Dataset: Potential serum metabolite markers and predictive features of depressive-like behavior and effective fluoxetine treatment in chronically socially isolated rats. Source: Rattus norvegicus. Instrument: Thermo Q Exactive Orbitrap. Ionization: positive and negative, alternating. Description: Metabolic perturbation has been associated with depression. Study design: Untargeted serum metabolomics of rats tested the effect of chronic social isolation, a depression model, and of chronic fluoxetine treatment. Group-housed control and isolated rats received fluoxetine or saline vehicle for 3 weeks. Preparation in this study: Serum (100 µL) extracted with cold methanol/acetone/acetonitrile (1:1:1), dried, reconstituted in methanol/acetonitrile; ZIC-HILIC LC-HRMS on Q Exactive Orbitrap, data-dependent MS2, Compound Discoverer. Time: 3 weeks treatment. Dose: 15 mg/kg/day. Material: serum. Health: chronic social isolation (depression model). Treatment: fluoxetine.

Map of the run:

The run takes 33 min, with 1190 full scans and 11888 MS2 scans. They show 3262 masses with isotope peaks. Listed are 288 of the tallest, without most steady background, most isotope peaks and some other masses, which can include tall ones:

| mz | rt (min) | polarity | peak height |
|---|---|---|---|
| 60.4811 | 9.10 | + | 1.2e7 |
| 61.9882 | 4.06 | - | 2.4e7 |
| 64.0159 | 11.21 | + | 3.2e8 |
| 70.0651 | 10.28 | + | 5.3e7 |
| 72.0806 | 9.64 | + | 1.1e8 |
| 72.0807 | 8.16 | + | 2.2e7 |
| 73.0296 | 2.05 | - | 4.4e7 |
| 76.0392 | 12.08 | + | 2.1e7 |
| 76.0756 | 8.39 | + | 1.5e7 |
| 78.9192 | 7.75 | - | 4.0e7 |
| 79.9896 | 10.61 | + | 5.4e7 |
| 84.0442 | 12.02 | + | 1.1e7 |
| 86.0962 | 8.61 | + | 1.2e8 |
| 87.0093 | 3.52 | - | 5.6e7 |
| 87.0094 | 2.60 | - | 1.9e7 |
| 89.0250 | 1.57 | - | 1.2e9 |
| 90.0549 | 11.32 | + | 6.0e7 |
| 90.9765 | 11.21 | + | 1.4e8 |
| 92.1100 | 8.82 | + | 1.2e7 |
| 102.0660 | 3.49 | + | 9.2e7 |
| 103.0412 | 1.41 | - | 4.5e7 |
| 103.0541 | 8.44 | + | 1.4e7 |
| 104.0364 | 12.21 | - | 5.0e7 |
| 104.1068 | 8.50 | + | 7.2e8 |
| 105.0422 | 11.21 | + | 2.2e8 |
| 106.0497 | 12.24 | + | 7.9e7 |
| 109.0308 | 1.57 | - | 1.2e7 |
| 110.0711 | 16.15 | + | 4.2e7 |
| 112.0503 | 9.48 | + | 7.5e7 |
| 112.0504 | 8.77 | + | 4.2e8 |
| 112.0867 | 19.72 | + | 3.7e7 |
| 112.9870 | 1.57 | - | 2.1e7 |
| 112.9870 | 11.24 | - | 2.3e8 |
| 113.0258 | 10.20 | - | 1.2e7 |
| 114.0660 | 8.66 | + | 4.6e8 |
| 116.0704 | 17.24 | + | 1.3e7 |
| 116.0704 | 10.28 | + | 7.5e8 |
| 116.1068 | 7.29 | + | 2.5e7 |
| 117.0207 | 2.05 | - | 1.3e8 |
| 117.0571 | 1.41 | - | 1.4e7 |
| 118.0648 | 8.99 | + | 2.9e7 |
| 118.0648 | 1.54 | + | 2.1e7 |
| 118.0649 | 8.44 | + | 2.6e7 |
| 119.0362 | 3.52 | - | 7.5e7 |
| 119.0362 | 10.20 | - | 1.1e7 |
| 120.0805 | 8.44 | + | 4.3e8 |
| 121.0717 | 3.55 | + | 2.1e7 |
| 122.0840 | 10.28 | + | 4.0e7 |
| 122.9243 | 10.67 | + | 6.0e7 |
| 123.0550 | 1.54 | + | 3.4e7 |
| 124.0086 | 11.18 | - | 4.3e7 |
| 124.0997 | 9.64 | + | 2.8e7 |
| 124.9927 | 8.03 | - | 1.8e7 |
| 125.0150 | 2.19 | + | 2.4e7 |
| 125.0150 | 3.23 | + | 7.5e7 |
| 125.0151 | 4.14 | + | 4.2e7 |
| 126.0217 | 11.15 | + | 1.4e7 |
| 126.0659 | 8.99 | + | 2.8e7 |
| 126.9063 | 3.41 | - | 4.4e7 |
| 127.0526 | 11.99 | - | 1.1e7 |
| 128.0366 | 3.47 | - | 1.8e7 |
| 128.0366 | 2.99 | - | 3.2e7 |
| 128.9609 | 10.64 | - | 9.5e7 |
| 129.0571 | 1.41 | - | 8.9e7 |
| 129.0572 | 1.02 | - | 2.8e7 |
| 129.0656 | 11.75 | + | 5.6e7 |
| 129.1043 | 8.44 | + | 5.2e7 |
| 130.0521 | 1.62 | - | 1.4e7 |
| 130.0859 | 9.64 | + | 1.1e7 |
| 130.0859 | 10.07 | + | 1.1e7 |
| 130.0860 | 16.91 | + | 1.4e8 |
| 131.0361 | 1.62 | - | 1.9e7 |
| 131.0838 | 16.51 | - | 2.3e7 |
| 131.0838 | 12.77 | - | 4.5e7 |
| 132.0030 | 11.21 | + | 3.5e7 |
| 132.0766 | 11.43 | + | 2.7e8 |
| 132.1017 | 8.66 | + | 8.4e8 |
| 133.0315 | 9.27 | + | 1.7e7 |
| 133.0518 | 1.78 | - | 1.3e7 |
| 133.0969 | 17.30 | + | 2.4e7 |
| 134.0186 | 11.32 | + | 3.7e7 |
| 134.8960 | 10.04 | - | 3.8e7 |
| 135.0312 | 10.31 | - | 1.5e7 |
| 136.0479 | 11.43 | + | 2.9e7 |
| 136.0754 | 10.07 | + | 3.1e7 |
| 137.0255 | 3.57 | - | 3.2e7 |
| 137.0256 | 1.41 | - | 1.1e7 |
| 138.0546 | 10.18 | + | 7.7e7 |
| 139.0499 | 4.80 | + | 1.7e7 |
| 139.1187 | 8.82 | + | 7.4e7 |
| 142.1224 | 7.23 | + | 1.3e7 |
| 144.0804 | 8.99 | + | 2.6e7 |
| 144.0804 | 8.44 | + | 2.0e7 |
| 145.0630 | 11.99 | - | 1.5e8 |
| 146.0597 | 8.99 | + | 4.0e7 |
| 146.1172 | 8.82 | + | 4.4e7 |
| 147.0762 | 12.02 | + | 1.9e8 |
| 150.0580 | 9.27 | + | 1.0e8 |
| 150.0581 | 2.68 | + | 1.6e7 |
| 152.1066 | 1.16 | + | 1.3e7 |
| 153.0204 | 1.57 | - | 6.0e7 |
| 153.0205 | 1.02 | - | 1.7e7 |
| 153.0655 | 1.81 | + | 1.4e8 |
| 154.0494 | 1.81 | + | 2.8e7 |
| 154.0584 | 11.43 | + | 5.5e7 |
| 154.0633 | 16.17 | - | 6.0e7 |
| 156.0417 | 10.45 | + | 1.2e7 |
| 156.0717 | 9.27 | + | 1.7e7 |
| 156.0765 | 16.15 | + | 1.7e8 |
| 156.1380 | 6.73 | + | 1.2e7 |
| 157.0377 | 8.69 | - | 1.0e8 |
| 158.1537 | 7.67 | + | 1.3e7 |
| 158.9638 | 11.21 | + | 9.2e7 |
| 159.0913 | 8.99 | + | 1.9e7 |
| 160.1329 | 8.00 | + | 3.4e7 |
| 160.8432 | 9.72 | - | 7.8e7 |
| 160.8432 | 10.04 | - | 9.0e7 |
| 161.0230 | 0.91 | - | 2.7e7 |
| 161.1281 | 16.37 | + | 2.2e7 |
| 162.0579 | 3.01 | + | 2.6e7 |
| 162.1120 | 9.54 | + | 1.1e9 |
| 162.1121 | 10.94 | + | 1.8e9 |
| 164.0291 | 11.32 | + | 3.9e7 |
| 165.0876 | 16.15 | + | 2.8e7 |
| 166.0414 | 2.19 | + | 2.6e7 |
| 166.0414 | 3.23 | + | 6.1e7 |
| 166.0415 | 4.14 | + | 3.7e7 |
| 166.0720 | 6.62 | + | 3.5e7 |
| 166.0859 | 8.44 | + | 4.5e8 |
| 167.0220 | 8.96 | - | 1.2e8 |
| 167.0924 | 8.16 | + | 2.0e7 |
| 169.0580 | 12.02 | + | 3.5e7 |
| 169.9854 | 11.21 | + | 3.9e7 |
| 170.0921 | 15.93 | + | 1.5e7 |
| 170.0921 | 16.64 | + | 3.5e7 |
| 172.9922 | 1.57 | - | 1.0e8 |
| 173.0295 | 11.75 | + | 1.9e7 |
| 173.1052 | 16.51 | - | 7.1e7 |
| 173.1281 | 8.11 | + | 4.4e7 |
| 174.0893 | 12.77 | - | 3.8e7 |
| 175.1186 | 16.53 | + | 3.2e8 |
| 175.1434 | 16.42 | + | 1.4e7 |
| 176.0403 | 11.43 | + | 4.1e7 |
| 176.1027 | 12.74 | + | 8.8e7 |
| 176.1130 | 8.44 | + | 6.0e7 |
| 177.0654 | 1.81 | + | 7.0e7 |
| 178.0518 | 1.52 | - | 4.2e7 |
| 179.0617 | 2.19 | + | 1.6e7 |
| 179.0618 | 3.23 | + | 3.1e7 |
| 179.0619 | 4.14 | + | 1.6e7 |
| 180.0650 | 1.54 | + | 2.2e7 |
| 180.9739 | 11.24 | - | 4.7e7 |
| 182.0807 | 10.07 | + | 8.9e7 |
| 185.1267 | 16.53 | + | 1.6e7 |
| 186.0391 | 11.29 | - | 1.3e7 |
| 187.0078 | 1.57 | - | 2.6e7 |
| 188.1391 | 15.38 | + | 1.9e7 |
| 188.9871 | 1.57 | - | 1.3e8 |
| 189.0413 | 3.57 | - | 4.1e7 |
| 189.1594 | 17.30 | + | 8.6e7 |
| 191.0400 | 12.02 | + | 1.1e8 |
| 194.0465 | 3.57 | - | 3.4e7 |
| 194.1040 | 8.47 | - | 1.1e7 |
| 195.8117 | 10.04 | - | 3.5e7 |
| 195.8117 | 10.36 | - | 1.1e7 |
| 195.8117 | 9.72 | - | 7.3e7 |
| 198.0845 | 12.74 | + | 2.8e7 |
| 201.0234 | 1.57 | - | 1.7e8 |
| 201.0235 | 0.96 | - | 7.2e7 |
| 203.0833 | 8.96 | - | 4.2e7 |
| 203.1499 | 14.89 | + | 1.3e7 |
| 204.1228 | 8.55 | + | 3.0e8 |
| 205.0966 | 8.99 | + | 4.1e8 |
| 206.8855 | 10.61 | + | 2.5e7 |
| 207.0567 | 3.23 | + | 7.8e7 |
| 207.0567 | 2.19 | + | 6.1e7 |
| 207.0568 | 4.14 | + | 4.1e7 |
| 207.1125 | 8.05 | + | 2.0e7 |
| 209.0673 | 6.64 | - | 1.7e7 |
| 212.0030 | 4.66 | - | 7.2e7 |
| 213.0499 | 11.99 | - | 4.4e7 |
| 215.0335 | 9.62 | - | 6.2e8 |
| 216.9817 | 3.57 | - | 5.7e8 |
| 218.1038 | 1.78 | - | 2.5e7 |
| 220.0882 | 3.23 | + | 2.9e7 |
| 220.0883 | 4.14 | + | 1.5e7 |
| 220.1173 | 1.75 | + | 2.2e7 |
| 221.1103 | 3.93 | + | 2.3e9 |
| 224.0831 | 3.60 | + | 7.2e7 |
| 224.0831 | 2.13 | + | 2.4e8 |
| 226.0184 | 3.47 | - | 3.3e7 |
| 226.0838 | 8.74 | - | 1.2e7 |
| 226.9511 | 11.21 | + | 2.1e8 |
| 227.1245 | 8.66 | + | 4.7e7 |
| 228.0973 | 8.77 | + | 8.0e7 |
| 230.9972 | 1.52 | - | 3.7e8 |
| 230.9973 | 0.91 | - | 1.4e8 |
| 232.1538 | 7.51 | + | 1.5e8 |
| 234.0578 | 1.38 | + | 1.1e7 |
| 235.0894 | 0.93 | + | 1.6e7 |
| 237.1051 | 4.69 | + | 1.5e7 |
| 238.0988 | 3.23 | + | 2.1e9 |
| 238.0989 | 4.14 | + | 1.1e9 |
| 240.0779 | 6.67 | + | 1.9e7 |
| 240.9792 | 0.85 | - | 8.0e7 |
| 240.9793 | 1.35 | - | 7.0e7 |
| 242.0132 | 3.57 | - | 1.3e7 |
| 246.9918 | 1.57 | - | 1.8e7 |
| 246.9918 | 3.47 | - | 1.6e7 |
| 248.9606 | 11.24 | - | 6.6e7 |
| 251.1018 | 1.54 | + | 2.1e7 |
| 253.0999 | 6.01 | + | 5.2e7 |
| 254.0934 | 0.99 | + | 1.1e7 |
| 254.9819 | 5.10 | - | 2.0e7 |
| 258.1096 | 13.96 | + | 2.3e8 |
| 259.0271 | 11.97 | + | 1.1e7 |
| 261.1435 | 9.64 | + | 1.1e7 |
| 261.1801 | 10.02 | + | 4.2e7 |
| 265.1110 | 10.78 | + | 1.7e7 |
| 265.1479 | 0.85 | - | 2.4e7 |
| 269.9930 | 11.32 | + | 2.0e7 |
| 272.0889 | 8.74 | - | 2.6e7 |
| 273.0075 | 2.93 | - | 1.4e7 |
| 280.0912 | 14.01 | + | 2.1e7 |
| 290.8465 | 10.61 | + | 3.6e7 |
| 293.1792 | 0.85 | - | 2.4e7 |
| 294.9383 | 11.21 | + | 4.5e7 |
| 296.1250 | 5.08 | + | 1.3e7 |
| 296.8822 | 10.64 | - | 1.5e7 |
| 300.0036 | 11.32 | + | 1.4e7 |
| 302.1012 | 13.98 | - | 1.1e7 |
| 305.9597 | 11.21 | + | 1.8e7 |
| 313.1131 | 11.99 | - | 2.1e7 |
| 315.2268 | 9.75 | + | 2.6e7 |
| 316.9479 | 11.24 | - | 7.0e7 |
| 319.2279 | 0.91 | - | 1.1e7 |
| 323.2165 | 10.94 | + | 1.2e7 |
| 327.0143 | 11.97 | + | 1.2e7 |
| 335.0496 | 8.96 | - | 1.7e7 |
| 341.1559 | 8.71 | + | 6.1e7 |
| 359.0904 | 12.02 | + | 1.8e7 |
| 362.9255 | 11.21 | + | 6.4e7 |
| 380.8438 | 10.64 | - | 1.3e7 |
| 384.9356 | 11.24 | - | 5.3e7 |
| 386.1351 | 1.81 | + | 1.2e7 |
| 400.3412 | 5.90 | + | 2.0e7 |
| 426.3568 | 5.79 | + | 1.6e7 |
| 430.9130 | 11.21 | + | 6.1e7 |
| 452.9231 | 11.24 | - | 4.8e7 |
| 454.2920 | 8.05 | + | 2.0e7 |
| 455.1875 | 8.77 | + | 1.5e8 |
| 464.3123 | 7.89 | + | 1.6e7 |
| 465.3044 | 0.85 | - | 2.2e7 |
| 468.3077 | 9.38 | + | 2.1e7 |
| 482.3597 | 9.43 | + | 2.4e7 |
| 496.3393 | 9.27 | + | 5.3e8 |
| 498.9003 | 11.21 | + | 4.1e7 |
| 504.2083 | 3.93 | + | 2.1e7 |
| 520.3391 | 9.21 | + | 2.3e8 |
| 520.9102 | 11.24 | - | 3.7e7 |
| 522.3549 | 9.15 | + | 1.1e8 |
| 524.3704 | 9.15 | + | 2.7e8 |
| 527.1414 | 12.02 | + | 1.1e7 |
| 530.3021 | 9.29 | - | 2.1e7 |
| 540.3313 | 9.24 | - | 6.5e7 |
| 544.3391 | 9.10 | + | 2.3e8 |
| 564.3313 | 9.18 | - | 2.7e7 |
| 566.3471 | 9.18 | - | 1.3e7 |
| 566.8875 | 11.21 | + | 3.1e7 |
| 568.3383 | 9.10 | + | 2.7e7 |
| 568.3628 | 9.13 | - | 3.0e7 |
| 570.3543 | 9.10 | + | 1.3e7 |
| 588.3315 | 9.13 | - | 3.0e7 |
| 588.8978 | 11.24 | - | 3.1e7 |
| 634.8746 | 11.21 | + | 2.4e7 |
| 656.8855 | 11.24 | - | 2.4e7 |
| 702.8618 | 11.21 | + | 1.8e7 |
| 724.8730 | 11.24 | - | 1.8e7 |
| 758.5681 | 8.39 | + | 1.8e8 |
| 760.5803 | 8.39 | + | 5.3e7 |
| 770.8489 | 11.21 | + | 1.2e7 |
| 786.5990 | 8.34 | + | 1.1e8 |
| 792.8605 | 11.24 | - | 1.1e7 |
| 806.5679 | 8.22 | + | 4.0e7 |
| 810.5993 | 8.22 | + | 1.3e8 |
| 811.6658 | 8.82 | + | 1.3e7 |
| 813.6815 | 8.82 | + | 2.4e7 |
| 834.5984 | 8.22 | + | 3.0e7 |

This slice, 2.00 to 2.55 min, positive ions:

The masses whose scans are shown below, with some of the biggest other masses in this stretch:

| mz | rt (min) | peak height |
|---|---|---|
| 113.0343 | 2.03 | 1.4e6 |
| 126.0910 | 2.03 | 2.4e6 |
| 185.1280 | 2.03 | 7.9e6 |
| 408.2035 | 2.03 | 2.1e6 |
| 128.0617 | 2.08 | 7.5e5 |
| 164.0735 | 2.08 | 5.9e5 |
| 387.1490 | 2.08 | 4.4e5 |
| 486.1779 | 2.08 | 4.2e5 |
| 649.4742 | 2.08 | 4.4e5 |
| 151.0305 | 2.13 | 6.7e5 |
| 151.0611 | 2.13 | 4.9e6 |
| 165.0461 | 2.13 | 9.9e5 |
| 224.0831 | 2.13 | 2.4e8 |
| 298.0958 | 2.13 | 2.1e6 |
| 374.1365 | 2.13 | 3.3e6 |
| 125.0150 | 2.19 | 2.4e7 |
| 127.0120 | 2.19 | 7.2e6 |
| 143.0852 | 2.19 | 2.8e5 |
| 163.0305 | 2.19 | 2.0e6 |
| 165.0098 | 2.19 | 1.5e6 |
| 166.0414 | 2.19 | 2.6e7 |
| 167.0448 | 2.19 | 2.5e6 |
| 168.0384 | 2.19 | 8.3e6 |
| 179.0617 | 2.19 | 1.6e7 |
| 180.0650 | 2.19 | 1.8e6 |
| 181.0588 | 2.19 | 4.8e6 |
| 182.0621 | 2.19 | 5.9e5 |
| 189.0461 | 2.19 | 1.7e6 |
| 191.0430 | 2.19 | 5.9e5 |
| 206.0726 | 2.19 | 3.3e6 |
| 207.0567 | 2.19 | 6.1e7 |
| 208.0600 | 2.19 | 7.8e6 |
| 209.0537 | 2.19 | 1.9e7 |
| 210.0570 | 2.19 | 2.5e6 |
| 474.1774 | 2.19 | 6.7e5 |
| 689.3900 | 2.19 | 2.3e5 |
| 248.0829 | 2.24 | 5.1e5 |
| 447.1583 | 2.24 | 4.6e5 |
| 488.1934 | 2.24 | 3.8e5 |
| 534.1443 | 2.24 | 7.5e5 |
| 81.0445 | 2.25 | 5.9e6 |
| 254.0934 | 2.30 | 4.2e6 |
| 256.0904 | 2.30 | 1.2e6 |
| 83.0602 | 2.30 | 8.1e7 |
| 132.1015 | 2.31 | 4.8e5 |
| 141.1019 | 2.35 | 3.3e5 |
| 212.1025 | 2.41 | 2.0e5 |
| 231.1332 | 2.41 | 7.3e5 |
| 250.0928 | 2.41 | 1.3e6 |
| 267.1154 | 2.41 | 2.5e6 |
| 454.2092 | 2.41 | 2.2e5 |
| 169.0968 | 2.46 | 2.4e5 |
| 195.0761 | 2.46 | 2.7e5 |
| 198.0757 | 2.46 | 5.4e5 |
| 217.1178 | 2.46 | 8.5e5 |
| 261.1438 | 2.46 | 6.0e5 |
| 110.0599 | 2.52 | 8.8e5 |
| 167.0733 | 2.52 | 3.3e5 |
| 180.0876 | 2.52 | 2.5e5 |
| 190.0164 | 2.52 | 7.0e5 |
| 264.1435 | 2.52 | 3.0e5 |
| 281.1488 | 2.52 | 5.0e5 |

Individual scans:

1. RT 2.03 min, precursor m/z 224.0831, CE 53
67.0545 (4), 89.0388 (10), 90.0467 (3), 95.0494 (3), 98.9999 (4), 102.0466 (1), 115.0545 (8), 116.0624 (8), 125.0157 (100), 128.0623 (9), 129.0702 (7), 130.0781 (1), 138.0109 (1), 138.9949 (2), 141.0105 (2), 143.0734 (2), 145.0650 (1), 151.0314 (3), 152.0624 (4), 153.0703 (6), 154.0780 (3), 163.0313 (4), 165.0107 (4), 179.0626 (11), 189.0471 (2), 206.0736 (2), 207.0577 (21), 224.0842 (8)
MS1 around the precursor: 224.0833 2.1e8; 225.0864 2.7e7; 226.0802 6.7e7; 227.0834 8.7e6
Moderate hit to Norketamine, C1CCCC(N)(c2ccccc2Cl)C1=O; C12H14ClNO as [M+H]+. The formula is firmer than the structure. (Benzenoids / Benzene and substituted derivatives).
Assigned peaks:
  m/z 67.0545 C5H7+ (loss of C7H8ClNO)
  m/z 95.0494 C6H7O+ (loss of C6H8ClN)
  m/z 115.0545 C9H7+ (loss of C3H8ClNO)
  m/z 125.0157 C7H6Cl+ (loss of C5H9NO)
  m/z 129.0702 C10H9+ (loss of C2H6ClNO)
  m/z 138.0109 C7H5ClN+ (loss of C5H10O)
  m/z 138.9949 C7H4ClO+ (loss of C5H11N)
  m/z 141.0105 C7H6ClO+ (loss of C5H9N)
  m/z 151.0314 C9H8Cl+ (loss of C3H7NO)
  m/z 163.0313 C10H8Cl+ (loss of C2H7NO)
  m/z 165.0107 C9H6ClO+ (loss of C3H9N)
  m/z 179.0626 C11H12Cl+ (loss of CH3NO)
  m/z 189.0471 C12H10Cl+ (loss of H2O + NH3)
  m/z 206.0736 C12H13ClN+ (loss of H2O)
  m/z 207.0577 C12H12ClO+ (loss of NH3)
  m/z 224.0842 C12H15ClNO+ precursor

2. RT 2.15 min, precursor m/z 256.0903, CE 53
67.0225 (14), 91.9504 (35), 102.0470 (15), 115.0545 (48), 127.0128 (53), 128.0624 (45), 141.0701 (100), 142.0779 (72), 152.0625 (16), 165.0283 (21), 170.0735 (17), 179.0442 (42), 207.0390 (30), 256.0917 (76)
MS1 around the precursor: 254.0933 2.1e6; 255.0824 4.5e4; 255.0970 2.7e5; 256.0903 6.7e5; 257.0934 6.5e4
Best ion formula, uncertain: C13H17ClNO2+. The selected precursor is its M+2 isotope peak. (p = 0.67)

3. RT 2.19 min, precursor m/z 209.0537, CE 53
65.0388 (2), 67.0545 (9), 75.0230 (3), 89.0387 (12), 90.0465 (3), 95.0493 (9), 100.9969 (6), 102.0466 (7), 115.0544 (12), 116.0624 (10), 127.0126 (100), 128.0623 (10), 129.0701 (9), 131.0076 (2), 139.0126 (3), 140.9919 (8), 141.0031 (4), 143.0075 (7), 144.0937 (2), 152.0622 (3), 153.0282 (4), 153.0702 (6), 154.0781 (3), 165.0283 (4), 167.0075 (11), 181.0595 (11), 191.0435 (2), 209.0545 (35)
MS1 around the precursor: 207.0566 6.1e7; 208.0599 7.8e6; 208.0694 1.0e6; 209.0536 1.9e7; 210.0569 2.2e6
Ion formula C12H12ClO+; adduct and structure open. The selected precursor is its M+2 isotope peak.

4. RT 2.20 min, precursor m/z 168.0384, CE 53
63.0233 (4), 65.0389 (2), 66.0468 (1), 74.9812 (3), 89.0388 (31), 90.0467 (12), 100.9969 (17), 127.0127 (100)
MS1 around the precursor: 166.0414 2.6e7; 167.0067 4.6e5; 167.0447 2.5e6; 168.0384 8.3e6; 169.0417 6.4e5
Ion formula C9H9ClN+; adduct and structure open. The selected precursor is its M+2 isotope peak.

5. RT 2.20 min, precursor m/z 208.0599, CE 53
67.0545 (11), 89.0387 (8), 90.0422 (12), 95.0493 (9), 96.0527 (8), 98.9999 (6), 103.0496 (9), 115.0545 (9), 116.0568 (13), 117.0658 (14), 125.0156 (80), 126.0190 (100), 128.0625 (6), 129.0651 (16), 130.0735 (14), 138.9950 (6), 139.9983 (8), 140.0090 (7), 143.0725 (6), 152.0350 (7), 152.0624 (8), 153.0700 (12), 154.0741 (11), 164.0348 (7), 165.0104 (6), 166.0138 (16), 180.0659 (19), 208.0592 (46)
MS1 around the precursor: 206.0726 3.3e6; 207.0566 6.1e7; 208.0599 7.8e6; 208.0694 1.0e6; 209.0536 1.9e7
Ion formula C12H12ClO+; adduct and structure open. The selected precursor is its M+1 isotope peak.

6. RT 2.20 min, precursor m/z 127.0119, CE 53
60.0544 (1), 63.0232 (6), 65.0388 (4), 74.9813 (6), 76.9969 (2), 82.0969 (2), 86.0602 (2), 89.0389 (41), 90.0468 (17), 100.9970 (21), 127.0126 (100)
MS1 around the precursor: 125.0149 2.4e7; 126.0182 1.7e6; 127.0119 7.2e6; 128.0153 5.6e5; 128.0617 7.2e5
Ion formula C7H6Cl+; adduct and structure open. The selected precursor is its M+2 isotope peak. (p = 0.94)

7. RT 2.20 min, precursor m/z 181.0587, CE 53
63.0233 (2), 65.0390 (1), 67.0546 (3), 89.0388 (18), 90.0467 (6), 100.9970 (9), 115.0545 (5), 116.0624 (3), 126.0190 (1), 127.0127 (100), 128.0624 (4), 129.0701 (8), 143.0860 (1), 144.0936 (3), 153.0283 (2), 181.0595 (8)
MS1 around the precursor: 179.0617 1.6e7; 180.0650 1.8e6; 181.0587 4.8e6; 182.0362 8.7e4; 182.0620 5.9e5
Ion formula C11H12Cl+; adduct and structure open. The selected precursor is its M+2 isotope peak.

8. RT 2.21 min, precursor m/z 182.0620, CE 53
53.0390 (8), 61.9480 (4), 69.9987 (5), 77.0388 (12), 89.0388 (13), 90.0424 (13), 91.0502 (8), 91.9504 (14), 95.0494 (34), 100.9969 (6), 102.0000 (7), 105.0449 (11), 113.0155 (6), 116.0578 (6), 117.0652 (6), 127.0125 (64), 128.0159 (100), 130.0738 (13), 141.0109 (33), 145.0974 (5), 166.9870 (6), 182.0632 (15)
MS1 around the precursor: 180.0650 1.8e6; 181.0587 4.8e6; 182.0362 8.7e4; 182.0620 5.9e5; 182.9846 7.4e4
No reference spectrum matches. No confident formula.

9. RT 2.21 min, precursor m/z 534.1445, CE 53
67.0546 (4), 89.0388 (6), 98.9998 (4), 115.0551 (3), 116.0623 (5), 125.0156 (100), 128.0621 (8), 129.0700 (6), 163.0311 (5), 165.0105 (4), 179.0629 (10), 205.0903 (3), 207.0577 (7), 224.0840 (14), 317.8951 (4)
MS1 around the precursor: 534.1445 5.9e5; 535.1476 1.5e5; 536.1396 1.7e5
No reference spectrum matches. No confident formula.

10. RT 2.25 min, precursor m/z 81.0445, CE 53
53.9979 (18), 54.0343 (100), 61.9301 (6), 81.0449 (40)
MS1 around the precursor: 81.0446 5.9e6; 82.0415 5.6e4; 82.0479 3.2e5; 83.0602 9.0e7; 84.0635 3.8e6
Ion C4H5N2+, likely [M+H]+ of C4H4N2; structure open. (p = 0.89).
Structure candidates, most likely first:
  Pyrimidine, c1cncnc1 as [M+H]+, p=0.18
  1H-imidazol-5-ylmethanol, OCc1cnc[nH]1 as [M+H-H2O]+, p=0.07
  Pyrazine, c1cnccn1 as [M+H]+, p=0.03
  something else, p=0.72
Assigned peaks:
  m/z 54.0343 C3H4N+ (loss of HCN)
  m/z 81.0449 C4H5N2+ precursor

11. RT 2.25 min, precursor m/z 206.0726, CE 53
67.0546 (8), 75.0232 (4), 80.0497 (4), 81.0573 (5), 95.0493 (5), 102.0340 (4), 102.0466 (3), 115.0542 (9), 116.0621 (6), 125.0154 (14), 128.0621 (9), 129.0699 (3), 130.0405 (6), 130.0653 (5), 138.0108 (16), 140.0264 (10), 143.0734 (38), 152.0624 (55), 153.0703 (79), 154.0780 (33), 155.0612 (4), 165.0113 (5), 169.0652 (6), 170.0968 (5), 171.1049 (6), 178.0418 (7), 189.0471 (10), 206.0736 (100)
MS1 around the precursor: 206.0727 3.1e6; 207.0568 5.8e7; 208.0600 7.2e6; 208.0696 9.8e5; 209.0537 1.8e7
This mass peaks at the same time as that of scan 1, and together they fit one molecule, C12H14ClNO, as [M+H]+ there and [M+H-H2O]+ here. The ion is then C12H13ClN+.
Assigned peaks:
  m/z 67.0546 C5H7+ (loss of C7H6ClN)
  m/z 80.0497 C5H6N+ (loss of C7H7Cl)
  m/z 102.0340 C7H4N+ (loss of C5H9Cl)
  m/z 115.0542 C9H7+ (loss of C3H6ClN)
  m/z 125.0154 C7H6Cl+ (loss of C5H7N)
  m/z 128.0621 C10H8+•
  m/z 129.0699 C10H9+ (loss of C2H4ClN)
  m/z 130.0653 C9H8N+ (loss of C3H5Cl)
  m/z 138.0108 C7H5ClN+ (loss of C5H8)
  m/z 140.0264 C7H7ClN+ (loss of C5H6)
  m/z 143.0734 C10H9N+•
  m/z 154.0780 C12H10+•
  m/z 170.0968 C12H12N+ (loss of HCl)
  m/z 178.0418 C10H9ClN+ (loss of C2H4)
  m/z 189.0471 C12H10Cl+ (loss of NH3)
  m/z 206.0736 C12H13ClN+ precursor

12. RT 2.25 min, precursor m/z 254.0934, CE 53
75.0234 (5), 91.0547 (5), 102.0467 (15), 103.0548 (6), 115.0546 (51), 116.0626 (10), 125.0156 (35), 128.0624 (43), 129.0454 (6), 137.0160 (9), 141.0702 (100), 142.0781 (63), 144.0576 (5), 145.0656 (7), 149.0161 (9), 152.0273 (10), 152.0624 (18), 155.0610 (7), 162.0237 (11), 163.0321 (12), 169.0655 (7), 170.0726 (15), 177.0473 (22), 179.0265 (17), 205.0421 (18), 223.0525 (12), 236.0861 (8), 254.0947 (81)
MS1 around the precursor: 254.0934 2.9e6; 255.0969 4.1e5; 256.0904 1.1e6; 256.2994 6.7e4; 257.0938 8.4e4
Ion C13H17ClNO2+, likely [M+H]+ of C13H16ClNO2; structure open. (p = 0.76).
Structure candidates for C13H16ClNO2 [M+H]+, most likely first:
  4-Hydroxyketamine, CNC1(c2ccccc2Cl)CC(O)CCC1=O, p=0.13
  Cyclohexanone, 2-(2-chlorophenyl)-6-hydroxy-2-(methylamino), CNC1(c2ccccc2Cl)CCCC(O)C1=O, p=0.12
  CNC1(c2ccccc2Cl)CCC(O)CC1=O, p=0.09
  something else, p=0.66
Assigned peaks:
  m/z 91.0547 C7H7+ (loss of C6H10ClNO2)
  m/z 102.0467 C8H6+•
  m/z 103.0548 C8H7+ (loss of C5H10ClNO2)
  m/z 115.0546 C9H7+ (loss of C4H10ClNO2)
  m/z 125.0156 C7H6Cl+ (loss of C6H11NO2)
  m/z 128.0624 C10H8+•
  m/z 137.0160 C8H6Cl+ (loss of C5H11NO2)
  m/z 141.0702 C11H9+
  m/z 142.0781 C11H10+•
  m/z 144.0576 C7H11ClN+ (loss of C6H6O2)
  m/z 145.0656 C10H9O+ (loss of C3H8ClNO)
  m/z 149.0161 C9H6Cl+ (loss of C4H11NO2)
  m/z 152.0273 C8H7ClN+ (loss of C5H10O2)
  m/z 152.0624 C12H8+•
  m/z 162.0237 C10H7Cl+•
  m/z 163.0321 C10H8Cl+ (loss of C3H9NO2)
  m/z 170.0726 C9H13ClN+ (loss of C4H4O2)
  m/z 177.0473 C11H10Cl+ (loss of C2H7NO2)
  m/z 179.0265 C10H8ClO+ (loss of C3H9NO)
  m/z 205.0421 C12H10ClO+
  m/z 223.0525 C12H12ClO2+ (loss of CH5N)
  m/z 254.0947 C13H17ClNO2+ precursor

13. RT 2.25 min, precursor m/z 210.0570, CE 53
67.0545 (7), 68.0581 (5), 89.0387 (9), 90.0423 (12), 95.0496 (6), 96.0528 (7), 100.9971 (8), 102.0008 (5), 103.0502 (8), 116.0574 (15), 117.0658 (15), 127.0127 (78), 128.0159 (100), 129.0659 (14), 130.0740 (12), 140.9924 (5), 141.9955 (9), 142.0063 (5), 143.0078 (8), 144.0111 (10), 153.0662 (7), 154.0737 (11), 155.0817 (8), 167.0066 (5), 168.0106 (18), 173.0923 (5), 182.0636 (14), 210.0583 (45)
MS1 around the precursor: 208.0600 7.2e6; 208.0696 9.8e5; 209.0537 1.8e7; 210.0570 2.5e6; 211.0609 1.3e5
Probably not a sample metabolite as such: iron adduct ion, FeC9H16NO+. A better scan would help confirm this. (p = 0.90)

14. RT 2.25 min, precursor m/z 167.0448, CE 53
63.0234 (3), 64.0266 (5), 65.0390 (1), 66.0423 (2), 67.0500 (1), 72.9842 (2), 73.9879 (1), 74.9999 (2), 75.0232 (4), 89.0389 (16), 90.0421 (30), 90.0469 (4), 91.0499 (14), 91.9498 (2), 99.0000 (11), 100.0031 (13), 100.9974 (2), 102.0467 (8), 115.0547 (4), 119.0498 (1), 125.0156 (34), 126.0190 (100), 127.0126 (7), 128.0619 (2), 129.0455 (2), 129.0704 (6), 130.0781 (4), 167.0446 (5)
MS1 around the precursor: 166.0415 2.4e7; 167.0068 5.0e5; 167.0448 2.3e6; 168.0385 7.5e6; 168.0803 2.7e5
Ion formula C9H9ClN+; adduct and structure open. The selected precursor is its M+1 isotope peak.

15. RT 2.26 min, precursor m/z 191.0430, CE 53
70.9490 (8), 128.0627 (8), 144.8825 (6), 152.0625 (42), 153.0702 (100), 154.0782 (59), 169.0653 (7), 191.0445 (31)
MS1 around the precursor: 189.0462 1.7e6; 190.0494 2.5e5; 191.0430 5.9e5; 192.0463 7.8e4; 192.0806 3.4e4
Best ion formula, uncertain: C12H10Cl+. The selected precursor is its M+2 isotope peak. (p = 0.89)

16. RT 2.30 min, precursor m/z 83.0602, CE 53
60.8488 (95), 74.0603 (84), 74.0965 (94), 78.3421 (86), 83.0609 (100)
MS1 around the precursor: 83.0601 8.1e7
Best ion formula, uncertain: C4H7N2+. A better scan would help confirm this. Some main peaks are unassigned, so the spectrum may be mixed.

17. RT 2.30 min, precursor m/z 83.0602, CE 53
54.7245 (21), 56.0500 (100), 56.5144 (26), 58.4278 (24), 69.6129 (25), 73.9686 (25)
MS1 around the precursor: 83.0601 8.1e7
Ion formula C4H7N2+; adduct and structure open. A better scan would help confirm this. Some main peaks are unassigned, so the spectrum may be mixed.

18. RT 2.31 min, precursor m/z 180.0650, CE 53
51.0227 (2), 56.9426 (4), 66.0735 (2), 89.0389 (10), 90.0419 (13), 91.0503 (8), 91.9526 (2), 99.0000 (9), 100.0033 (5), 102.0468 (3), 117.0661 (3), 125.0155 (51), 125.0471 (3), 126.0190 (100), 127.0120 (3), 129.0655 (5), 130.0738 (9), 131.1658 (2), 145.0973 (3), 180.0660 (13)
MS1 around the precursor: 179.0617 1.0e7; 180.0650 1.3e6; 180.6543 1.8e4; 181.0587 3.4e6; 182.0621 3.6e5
Ion formula C11H12Cl+; adduct and structure open. The selected precursor is its M+1 isotope peak.

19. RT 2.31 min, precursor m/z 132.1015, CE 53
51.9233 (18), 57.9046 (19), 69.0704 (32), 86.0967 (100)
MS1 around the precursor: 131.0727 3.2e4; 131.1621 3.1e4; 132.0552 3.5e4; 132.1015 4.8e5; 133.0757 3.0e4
Ion C6H14NO2+, likely [M+H]+ of C6H13NO2; structure open. (p = 0.90). Likely class: Carboxylic acids and derivatives.
Structure candidates for C6H13NO2 [M+H]+, most likely first:
  Leucine, CC(C)CC(N)C(=O)O, p=0.34
  Norleucine, CCCCC(N)C(=O)O, p=0.08
  Isoleucine, CCC(C)C(N)C(=O)O, p=0.08
  something else, p=0.50
Assigned peaks:
  m/z 69.0704 C5H9+ (loss of CH5NO2)
  m/z 86.0967 C5H12N+ (loss of CH2O2)

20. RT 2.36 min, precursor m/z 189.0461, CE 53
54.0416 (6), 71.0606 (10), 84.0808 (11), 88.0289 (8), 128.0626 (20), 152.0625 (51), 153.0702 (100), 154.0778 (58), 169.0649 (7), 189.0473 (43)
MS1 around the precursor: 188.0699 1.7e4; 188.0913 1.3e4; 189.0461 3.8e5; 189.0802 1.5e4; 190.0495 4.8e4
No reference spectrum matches. No confident formula. Mass differences fit HCl to 153.0702.

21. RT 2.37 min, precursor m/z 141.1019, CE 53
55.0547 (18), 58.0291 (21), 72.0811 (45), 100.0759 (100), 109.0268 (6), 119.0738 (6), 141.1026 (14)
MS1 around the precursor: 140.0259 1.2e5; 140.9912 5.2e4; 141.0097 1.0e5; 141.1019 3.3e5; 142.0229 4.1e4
Ion formula C7H13N2O+; adduct and structure open. (p = 0.99).
Assigned peaks:
  m/z 55.0547 C4H7+ (loss of C3H6N2O)
  m/z 58.0291 C2H4NO+ (loss of C5H9N)
  m/z 72.0811 C4H10N+ (loss of C3H3NO)
  m/z 100.0759 C5H10NO+ (loss of C2H3N)
  m/z 141.1026 C7H13N2O+ precursor

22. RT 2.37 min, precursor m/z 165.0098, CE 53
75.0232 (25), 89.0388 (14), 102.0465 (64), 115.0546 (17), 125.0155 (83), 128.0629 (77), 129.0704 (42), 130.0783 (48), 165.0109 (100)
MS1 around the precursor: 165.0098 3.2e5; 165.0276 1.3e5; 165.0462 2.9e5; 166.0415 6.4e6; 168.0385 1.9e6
Ion formula C9H6ClO+; adduct and structure open. Possibly formed in the source. (p = 0.97).
Assigned peaks:
  m/z 89.0388 C7H5+ (loss of C2HClO)
  m/z 102.0465 C8H6+•
  m/z 165.0109 C9H6ClO+ precursor

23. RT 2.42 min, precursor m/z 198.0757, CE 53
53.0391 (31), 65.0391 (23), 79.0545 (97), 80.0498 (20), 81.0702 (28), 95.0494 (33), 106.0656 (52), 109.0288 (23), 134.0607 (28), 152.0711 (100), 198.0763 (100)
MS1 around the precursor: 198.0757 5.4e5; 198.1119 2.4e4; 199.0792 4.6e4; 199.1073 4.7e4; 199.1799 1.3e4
Ion C9H12NO4+, likely [M+H]+ of C9H11NO4; structure open. (p = 0.79).
Structure candidates for C9H11NO4 [M+H]+, most likely first:
  dopa, NC(Cc1ccc(O)c(O)c1)C(=O)O, p=0.07
  2-(4-hydroxy-3,5-dimethyl-6-oxo-1H-pyridin-2-yl)acetic acid, Cc1c(O)nc(CC(=O)O)c(C)c1O, p=0.05
  CC=C1C=C(C(=O)O)NC(C(=O)O)C1 (in silico), p=0.04
  something else, p=0.84
Assigned peaks:
  m/z 53.0391 C4H5+ (loss of C5H7NO4)
  m/z 65.0391 C5H5+ (loss of C4H7NO4)
  m/z 79.0545 C6H7+ (loss of C3H5NO4)
  m/z 80.0498 C5H6N+ (loss of C4H6O4)
  m/z 81.0702 C6H9+ (loss of C3H3NO4)
  m/z 95.0494 C6H7O+ (loss of C3H5NO3)
  m/z 106.0656 C7H8N+ (loss of C2H4O4)
  m/z 109.0288 C6H5O2+ (loss of C3H7NO2)
  m/z 134.0607 C8H8NO+ (loss of CH2O2 + H2O)
  m/z 152.0711 C8H10NO2+ (loss of CH2O2)
  m/z 198.0763 C9H12NO4+ precursor

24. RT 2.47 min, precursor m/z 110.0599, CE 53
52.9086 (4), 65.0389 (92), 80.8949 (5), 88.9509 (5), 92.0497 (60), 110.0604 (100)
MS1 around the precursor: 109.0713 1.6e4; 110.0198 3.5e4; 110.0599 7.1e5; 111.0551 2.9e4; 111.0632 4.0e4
Ion formula C6H8NO+; adduct and structure open. (p = 1.00).
Assigned peaks:
  m/z 65.0389 C5H5+ (loss of CH3NO)
  m/z 92.0497 C6H6N+ (loss of H2O)
  m/z 110.0604 C6H8NO+ precursor

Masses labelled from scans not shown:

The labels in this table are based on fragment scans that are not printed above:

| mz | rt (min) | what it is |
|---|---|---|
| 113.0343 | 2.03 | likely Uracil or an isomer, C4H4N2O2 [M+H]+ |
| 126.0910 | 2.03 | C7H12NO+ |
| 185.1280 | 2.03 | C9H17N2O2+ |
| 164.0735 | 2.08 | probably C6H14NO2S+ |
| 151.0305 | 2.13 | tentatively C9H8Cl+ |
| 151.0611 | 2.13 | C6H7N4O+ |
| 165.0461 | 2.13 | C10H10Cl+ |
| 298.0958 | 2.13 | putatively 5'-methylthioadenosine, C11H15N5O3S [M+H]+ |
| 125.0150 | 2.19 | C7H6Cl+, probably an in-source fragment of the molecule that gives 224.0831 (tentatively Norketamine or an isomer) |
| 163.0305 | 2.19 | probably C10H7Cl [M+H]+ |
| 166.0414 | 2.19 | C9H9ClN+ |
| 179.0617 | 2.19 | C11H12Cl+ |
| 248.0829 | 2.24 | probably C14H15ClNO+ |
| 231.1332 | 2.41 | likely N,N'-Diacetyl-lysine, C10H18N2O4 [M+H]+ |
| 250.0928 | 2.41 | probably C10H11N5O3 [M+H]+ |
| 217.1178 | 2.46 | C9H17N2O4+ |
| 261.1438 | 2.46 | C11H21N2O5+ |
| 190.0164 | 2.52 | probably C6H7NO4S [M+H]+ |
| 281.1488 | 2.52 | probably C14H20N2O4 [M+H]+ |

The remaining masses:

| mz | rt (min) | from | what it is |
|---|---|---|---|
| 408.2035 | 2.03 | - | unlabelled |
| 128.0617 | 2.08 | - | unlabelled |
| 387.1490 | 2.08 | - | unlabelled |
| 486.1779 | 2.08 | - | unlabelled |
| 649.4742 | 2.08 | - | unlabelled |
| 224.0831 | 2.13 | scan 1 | tentatively Norketamine or an isomer, C12H14ClNO [M+H]+ |
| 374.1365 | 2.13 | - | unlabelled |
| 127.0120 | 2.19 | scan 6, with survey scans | probably an isotope peak of 125.0150 |
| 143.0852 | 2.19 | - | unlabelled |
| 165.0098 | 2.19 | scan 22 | probably C9H6ClO+ |
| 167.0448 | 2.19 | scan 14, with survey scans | probably an isotope peak of 166.0414 |
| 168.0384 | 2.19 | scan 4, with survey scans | probably an isotope peak of 166.0414 |
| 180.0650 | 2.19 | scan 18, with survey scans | probably an isotope peak of 179.0617 |
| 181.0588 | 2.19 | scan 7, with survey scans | probably an isotope peak of 179.0617 |
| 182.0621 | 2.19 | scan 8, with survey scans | probably an isotope peak of 179.0617 |
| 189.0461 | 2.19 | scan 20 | unlabelled |
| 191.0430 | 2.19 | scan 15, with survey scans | probably an isotope peak of 189.0461 |
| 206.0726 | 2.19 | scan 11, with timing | probably [M+H-H2O]+ of the molecule that gives 224.0831 (tentatively Norketamine or an isomer) |
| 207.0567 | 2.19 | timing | probably [M+H-NH3]+ of the molecule that gives 224.0831 (tentatively Norketamine or an isomer) |
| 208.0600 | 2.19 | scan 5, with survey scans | probably an isotope peak of 207.0567 |
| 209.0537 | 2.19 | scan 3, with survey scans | probably an isotope peak of 207.0567 |
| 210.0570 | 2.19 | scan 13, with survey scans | probably an isotope peak of 207.0567 |
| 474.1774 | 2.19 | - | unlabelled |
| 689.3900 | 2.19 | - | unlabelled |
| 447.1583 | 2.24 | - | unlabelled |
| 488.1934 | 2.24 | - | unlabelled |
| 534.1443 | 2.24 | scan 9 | unlabelled |
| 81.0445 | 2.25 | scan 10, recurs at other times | probably C4H4N2 [M+H]+ (perhaps background, or a peak's tail) |
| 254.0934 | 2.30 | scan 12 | probably C13H16ClNO2 [M+H]+ |
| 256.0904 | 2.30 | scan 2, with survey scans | probably an isotope peak of 254.0934 |
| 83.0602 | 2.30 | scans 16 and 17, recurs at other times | tentatively C4H7N2+ (the spectrum may be mixed) (perhaps background, or a peak's tail) |
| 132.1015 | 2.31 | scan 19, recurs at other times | probably C6H13NO2 [M+H]+ (perhaps background, or a peak's tail) |
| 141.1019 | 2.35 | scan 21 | C7H13N2O+ |
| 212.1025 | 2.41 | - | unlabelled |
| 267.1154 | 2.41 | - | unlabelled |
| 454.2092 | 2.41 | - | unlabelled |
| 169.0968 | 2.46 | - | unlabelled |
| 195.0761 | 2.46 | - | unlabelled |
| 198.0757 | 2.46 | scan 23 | probably C9H11NO4 [M+H]+ |
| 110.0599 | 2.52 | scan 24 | C6H8NO+ |
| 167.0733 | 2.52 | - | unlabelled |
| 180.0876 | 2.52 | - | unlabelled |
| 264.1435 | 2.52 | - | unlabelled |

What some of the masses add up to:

- At 2.13 min, 4 masses probably come from one molecule, tentatively Norketamine or an isomer (C12H14ClNO): 224.0831 [M+H]+, 206.0726 [M+H-H2O]+, 207.0567 [M+H-NH3]+ and 125.0150 fragment.